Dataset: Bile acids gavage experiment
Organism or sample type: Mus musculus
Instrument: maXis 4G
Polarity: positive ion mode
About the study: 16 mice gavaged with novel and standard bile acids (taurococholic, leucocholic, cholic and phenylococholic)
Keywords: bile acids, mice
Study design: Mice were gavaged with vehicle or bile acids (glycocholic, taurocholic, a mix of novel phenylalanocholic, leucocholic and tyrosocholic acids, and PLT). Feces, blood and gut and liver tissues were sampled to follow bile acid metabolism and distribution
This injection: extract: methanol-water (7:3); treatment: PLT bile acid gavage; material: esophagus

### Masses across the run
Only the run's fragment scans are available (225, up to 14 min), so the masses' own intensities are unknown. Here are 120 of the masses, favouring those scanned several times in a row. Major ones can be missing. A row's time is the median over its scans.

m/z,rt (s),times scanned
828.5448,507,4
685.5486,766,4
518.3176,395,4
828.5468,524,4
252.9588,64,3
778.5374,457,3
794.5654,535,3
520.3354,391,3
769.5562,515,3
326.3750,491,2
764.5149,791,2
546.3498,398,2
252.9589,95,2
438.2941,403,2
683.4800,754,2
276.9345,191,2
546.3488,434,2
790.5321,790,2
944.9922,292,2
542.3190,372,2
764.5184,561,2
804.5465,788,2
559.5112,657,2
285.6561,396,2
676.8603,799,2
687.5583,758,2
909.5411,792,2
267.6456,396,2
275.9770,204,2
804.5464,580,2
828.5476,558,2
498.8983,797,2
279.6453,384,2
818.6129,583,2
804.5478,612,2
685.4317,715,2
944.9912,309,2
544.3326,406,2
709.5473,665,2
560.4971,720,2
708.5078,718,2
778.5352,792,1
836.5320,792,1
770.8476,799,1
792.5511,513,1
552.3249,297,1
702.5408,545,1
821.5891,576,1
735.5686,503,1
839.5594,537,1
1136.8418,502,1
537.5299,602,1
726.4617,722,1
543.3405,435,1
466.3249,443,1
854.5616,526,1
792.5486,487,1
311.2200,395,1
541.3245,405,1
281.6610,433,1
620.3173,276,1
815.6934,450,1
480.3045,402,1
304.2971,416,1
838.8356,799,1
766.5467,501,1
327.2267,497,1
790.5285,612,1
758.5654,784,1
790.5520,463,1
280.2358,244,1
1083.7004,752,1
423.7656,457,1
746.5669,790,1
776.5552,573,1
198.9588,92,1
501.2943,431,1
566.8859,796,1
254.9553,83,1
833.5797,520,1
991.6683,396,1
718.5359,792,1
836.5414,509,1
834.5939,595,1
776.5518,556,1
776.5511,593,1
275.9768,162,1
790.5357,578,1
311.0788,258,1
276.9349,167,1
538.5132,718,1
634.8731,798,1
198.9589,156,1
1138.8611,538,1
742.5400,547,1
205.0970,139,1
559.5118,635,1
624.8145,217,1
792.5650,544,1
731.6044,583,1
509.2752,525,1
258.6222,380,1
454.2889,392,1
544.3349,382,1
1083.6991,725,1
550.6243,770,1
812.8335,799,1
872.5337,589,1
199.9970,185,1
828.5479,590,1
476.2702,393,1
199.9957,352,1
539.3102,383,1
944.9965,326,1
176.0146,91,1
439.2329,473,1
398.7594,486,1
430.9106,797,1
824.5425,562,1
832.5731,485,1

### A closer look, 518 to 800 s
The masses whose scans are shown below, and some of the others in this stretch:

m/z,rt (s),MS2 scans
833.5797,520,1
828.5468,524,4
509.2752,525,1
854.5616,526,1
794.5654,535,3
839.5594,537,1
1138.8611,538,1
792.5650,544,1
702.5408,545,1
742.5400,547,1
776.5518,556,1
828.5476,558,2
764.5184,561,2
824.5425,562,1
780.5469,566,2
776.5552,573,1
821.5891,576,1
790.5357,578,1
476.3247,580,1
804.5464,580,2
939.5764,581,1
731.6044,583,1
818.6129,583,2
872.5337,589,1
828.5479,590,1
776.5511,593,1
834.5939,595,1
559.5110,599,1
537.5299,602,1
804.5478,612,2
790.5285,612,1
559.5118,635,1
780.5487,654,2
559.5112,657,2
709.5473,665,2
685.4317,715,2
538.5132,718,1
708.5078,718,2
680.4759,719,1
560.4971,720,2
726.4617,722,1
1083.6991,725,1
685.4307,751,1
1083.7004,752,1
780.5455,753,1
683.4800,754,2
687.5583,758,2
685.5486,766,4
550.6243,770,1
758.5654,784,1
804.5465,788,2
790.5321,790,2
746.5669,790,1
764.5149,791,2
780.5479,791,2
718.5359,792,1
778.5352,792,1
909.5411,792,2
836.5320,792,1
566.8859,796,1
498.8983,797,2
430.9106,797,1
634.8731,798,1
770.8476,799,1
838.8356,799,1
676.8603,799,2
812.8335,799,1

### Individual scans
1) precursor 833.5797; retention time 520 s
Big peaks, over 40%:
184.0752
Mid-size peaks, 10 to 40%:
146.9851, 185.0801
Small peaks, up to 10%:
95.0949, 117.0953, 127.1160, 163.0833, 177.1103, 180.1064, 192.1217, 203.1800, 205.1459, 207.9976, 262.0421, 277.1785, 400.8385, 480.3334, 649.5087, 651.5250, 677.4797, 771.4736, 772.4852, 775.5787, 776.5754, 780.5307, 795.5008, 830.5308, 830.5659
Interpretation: Probably PC 40:7, C48H82NO8P, as [M+H]+. The selected precursor is its M+1 isotope peak. Confidence 0.70.

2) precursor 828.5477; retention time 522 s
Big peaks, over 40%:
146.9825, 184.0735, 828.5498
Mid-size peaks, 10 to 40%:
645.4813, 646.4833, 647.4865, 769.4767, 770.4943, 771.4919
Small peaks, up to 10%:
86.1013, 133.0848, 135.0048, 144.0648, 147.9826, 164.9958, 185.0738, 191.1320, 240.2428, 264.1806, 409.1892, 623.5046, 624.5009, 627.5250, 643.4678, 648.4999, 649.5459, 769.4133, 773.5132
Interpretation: Probably PC 40:9, C48H78NO8P, as [M+H]+. Confidence 0.76.

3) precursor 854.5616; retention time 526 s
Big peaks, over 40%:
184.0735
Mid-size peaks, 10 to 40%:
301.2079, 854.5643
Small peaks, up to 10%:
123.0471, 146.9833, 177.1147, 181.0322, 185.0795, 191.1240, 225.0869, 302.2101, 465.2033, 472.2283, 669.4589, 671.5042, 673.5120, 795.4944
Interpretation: C50H81NO8P+; most likely C50H80NO8P as [M+H]+. No structure assigned. Confidence 0.74. Class: Glycerophospholipids.

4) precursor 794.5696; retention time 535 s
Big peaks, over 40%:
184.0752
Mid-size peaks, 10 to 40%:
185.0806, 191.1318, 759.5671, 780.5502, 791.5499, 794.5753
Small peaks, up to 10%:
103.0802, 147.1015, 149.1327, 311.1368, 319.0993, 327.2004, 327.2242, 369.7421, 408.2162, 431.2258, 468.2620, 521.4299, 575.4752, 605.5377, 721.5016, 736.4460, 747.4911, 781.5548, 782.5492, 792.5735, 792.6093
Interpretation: C45H81NO8P+; most likely C45H80NO8P as [M+H]+. No structure assigned. Confidence 0.78. Class: Glycerophospholipids. A better scan would help confirm this.

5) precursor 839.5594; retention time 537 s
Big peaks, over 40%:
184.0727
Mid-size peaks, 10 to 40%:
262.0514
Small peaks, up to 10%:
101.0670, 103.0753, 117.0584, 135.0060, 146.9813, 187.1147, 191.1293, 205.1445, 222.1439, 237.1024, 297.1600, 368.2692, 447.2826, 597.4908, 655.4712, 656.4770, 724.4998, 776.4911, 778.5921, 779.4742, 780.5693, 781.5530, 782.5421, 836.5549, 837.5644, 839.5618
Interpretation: Best ion formula, uncertain: C46H81NO10P+. The selected precursor is its M+1 isotope peak. Confidence 0.71.

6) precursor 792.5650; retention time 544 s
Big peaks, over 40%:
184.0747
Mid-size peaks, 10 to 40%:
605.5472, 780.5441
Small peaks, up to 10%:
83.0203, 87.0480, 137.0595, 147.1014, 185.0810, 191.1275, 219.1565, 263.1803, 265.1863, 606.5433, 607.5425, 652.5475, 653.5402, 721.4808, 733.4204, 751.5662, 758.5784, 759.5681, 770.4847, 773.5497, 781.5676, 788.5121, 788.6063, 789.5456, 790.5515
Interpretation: Best ion formula, uncertain: C42H83NO10P+. A better scan would help confirm this. Confidence 0.70.

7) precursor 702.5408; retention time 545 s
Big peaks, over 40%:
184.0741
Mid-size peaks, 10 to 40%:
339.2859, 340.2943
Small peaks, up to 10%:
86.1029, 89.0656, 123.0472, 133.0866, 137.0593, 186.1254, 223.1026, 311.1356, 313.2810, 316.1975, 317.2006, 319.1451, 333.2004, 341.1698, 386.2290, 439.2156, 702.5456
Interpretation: Best ion formula, uncertain: C39H77NO7P+. Confidence 0.79. Class: Glycerophospholipids.

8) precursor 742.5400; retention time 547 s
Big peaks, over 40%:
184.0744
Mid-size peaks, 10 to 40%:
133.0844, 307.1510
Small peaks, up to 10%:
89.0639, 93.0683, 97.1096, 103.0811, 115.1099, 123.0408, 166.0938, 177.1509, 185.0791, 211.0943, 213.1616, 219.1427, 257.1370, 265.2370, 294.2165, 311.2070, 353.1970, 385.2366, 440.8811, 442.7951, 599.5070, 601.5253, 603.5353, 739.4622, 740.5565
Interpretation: Best ion formula, uncertain: C41H77NO8P+. A better scan would help confirm this. Confidence 0.77.

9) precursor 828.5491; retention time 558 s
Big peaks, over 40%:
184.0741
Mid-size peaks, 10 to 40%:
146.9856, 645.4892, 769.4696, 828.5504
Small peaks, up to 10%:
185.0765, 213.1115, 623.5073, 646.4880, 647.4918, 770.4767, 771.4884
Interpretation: Best ion formula, uncertain: C46H80NNaO8P+. Confidence 0.89. Class: Glycerophospholipids.

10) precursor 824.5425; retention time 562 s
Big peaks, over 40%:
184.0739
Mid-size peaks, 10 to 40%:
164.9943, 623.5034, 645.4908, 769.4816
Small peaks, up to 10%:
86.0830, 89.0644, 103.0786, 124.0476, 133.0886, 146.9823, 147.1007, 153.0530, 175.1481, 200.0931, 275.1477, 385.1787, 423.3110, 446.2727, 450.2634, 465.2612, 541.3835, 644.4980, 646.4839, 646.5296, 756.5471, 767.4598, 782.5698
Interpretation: Best ion formula, uncertain: C45H79NO10P+. A better scan would help confirm this. Confidence 0.67.

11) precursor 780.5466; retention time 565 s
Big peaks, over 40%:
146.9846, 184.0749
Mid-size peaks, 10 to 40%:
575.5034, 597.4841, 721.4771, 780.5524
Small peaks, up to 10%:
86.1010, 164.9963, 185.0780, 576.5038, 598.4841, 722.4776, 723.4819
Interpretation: Best ion formula, uncertain: C42H80NNaO8P+. Confidence 0.62. Class: Glycerophospholipids.

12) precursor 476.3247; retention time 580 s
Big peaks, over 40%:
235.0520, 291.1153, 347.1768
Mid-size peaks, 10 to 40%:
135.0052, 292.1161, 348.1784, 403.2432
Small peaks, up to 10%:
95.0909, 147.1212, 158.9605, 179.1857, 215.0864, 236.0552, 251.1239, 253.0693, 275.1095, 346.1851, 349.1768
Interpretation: Tentatively bis(2,4-ditert-butylphenyl) hydrogen phosphite, CC(C)(C)c1ccc(OP(O)Oc2ccc(C(C)(C)C)cc2C(C)(C)C)c(C(C)(C)C)c1 (C28H43O3P, [M+NH4]+). Confidence 0.55. Class: Benzene and substituted derivatives.
Structure candidates for C28H43O3P [M+NH4]+, most likely first:
55% bis(2,4-ditert-butylphenyl) hydrogen phosphite, CC(C)(C)c1ccc(OP(O)Oc2ccc(C(C)(C)C)cc2C(C)(C)C)c(C(C)(C)C)c1
45% none of these

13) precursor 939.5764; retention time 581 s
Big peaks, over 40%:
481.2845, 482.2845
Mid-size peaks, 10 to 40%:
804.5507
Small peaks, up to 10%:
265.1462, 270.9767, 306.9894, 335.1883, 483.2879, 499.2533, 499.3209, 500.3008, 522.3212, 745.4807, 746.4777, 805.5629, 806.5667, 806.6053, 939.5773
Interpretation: Elutes with scan 12, and the two masses fit one molecule, C28H43O3P, as [M+NH4]+ there and [2M+Na]+ here. Tentatively bis(2,4-ditert-butylphenyl) hydrogen phosphite, CC(C)(C)c1ccc(OP(O)Oc2ccc(C(C)(C)C)cc2C(C)(C)C)c(C(C)(C)C)c1 (C28H43O3P, [2M+Na]+). Confidence 0.53. Class: Benzene and substituted derivatives. Another ion of the same compound would help confirm this.

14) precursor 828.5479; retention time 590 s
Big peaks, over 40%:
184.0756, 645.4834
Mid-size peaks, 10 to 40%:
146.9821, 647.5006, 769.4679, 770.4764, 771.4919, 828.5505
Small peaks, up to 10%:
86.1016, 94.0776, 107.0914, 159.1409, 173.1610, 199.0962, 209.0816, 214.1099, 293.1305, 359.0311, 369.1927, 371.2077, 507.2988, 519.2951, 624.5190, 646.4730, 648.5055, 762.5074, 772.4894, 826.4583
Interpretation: Best ion formula, uncertain: C48H79NO8P+. Confidence 0.80. Class: Glycerophospholipids.

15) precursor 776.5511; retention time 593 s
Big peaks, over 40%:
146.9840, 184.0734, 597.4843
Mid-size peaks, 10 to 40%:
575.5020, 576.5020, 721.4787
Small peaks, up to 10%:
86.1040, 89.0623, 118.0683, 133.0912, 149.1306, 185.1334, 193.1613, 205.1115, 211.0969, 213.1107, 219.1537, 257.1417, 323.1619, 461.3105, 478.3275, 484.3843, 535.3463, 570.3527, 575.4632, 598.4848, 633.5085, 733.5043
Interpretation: Best ion formula, uncertain: C45H79NO7P+. A better scan would help confirm this. Confidence 0.54.

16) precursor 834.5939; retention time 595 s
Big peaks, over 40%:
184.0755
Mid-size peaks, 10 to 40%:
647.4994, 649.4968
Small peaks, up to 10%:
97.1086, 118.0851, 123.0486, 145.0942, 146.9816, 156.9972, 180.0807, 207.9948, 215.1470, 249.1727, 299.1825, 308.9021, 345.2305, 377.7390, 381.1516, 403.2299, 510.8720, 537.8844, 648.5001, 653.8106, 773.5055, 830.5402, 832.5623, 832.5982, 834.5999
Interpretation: C48H85NO8P+; most likely C48H84NO8P as [M+H]+. No structure assigned. Confidence 0.76. Class: Glycerophospholipids.

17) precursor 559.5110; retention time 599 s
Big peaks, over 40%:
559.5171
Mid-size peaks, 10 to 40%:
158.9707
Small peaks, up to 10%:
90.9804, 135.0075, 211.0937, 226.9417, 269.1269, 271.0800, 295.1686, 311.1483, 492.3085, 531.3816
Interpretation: Best ion formula, uncertain: C34H68N2NaO2+. Another ion of the same compound would help confirm this.

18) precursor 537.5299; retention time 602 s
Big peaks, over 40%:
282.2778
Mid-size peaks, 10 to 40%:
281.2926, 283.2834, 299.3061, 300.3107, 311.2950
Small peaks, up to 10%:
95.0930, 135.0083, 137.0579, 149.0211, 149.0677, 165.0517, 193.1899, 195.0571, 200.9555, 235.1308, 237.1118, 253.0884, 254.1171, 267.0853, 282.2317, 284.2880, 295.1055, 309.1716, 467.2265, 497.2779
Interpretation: Tentatively N-[2-(hexadecanoylamino)ethyl]hexadecanamide, CCCCCCCCCCCCCCCC(=O)NCCNC(=O)CCCCCCCCCCCCCCC or a related isomer (C34H68N2O2, [M+H]+). Confidence 0.59. Class: Fatty Acyls. A better scan would help confirm this.

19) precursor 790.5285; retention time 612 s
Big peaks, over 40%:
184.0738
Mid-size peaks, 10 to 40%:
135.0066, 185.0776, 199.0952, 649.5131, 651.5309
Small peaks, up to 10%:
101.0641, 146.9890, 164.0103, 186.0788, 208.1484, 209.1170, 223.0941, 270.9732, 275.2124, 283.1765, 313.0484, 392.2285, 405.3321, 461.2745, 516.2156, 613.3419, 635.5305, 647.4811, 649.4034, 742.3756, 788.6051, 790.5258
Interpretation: Best ion formula, uncertain: C45H77NO8P+. Confidence 0.66.

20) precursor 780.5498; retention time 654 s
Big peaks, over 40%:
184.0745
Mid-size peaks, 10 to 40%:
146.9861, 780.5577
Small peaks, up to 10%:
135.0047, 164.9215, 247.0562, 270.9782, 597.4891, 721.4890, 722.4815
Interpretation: C44H79NO8P+; most likely C44H78NO8P as [M+H]+. No structure assigned. Confidence 0.85. Class: Glycerophospholipids.

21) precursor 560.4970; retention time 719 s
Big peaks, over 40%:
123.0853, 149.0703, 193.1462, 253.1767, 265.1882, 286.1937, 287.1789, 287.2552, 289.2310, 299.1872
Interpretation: Ion formula C34H67NNaO3+; adduct and structure open. Another ion of the same compound would help confirm this.

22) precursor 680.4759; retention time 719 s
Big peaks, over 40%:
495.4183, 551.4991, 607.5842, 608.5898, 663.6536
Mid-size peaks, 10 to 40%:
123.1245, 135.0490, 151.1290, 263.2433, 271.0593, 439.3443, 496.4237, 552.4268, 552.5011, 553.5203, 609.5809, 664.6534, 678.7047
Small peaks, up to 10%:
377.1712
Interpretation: Best ion formula, uncertain: C42H67NO4P+. A better scan would help confirm this. Some main peaks are unassigned, so the spectrum may be mixed.

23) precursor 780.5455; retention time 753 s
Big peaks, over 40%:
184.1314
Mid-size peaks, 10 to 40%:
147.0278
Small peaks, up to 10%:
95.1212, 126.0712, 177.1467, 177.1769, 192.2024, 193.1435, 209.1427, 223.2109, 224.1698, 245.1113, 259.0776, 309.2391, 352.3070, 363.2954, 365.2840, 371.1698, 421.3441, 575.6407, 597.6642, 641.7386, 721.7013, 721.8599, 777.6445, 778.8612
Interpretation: Best ion formula, uncertain: C44H79NO8P+. A better scan would help confirm this.

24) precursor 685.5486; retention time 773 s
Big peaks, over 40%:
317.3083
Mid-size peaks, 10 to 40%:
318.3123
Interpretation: Best ion formula, uncertain: C45H74NaO3+. A better scan would help confirm this. Some main peaks are unassigned, so the spectrum may be mixed.

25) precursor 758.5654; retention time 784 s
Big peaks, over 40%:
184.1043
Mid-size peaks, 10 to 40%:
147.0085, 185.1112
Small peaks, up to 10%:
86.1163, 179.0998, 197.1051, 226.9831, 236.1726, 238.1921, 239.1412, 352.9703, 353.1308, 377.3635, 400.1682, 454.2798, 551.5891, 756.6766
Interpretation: Best ion formula, uncertain: C42H81NO8P+. Some main peaks are unassigned, so the spectrum may be mixed.

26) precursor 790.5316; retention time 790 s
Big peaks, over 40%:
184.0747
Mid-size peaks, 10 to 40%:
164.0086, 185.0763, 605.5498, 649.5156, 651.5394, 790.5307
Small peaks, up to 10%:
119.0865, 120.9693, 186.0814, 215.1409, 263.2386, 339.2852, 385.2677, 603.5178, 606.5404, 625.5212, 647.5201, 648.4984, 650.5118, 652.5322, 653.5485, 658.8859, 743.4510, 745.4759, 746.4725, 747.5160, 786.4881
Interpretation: Best ion formula, uncertain: C45H77NO8P+. Confidence 0.84. Class: Glycerophospholipids.

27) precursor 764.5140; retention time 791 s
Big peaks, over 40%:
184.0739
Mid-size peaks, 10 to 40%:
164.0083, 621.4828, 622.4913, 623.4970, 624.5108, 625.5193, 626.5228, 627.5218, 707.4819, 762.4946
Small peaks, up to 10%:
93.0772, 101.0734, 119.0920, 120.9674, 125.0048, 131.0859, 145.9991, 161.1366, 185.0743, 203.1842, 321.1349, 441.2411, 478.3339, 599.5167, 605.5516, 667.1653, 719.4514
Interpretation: Best ion formula, uncertain: C43H75NO8P+. Confidence 0.76. Class: Glycerophospholipids.

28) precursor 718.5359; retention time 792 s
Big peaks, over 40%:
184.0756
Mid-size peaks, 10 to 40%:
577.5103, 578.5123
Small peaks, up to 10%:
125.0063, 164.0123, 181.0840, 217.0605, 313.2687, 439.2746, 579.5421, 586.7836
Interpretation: Ion formula C39H77NO8P+; adduct and structure open. Confidence 0.95. Class: Glycerophospholipids. A better scan would help confirm this.

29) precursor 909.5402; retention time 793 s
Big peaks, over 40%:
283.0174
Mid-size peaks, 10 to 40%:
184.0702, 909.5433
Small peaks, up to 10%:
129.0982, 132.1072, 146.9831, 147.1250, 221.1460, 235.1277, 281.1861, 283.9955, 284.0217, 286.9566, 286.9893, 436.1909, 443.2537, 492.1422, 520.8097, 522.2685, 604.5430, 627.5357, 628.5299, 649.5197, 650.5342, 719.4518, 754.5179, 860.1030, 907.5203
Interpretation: C47H83NaO13P+; most likely C47H83O13P as [M+Na]+. No structure assigned. Confidence 0.76. Class: Glycerophospholipids.

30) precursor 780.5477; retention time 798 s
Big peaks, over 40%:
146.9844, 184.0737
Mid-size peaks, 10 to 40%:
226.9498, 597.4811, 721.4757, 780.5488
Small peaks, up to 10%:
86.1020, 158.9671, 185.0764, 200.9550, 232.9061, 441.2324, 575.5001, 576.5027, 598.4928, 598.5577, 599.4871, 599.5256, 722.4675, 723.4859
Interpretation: Best ion formula, uncertain: C42H80NNaO8P+. Confidence 0.62. Class: Glycerophospholipids.

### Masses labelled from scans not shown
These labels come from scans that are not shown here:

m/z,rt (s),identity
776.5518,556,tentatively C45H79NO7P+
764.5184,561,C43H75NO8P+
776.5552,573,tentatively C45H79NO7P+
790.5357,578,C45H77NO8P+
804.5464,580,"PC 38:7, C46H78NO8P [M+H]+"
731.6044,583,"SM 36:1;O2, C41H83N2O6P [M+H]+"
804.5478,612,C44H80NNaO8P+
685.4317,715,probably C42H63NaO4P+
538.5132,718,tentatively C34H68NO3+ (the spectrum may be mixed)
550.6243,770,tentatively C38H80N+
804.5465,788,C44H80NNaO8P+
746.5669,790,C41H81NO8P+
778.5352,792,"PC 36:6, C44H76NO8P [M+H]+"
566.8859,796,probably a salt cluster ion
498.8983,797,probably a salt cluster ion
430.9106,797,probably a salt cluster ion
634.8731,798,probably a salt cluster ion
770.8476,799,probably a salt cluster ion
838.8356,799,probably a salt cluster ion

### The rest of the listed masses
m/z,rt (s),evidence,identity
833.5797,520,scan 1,perhaps an isotope peak of C48H83NO8P+
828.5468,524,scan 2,"likely PC 40:9, C48H78NO8P [M+H]+"
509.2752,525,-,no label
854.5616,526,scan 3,probably C50H80NO8P [M+H]+
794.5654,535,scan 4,probably C45H80NO8P [M+H]+
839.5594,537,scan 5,perhaps an isotope peak of C46H81NO10P+
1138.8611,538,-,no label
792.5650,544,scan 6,tentatively C42H83NO10P+
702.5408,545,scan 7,tentatively C39H77NO7P+
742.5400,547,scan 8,tentatively C41H77NO8P+
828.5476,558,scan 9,tentatively C46H80NNaO8P+
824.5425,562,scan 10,tentatively C45H79NO10P+
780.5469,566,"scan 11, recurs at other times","tentatively C42H80NNaO8P+ (perhaps background, or a peak's tail)"
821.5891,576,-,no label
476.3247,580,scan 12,"tentatively bis(2,4-ditert-butylphenyl) hydrogen phosphite, C28H43O3P [M+NH4]+, usually a lab contaminant"
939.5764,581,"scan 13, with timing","probably [2M+Na]+ of the molecule that gives 476.3247 (C28H43O3P), usually a lab contaminant"
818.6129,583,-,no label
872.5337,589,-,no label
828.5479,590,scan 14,tentatively C48H79NO8P+
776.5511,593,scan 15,tentatively C45H79NO7P+
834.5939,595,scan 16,probably C48H84NO8P [M+H]+
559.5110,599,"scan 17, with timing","probably [M+Na]+ of the molecule that gives 537.5299 (tentatively N-[2-(hexadecanoylamino)ethyl]hexadecanamide or an isomer), usually a lab contaminant"
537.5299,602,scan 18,"tentatively N-[2-(hexadecanoylamino)ethyl]hexadecanamide or an isomer, C34H68N2O2 [M+H]+, usually a lab contaminant"
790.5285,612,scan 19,tentatively C45H77NO8P+
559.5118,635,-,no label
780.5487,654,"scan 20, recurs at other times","probably C44H78NO8P [M+H]+ (perhaps background, or a peak's tail)"
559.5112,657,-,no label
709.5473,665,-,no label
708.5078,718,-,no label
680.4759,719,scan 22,tentatively C42H67NO4P+ (the spectrum may be mixed)
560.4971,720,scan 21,probably C34H67NNaO3+
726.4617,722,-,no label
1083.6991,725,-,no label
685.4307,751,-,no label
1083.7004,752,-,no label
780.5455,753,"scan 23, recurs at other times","tentatively C44H79NO8P+ (perhaps background, or a peak's tail)"
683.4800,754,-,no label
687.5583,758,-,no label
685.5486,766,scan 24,tentatively C45H74NaO3+ (the spectrum may be mixed)
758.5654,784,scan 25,tentatively C42H81NO8P+ (the spectrum may be mixed)
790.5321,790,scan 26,tentatively C45H77NO8P+
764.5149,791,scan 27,tentatively C43H75NO8P+
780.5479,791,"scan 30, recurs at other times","tentatively C42H80NNaO8P+ (perhaps background, or a peak's tail)"
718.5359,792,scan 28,probably C39H77NO8P+
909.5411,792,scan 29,probably C47H83O13P [M+Na]+
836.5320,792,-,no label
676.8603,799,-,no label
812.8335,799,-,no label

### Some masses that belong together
- At 580 s, 2 masses probably come from one molecule, tentatively bis(2,4-ditert-butylphenyl) hydrogen phosphite (C28H43O3P), usually a lab contaminant: 476.3247 [M+NH4]+ and 939.5764 [2M+Na]+.
- At 602 s, 2 masses probably come from one molecule, tentatively N-[2-(hexadecanoylamino)ethyl]hexadecanamide or an isomer (C34H68N2O2), usually a lab contaminant: 537.5299 [M+H]+ and 559.5110 [M+Na]+.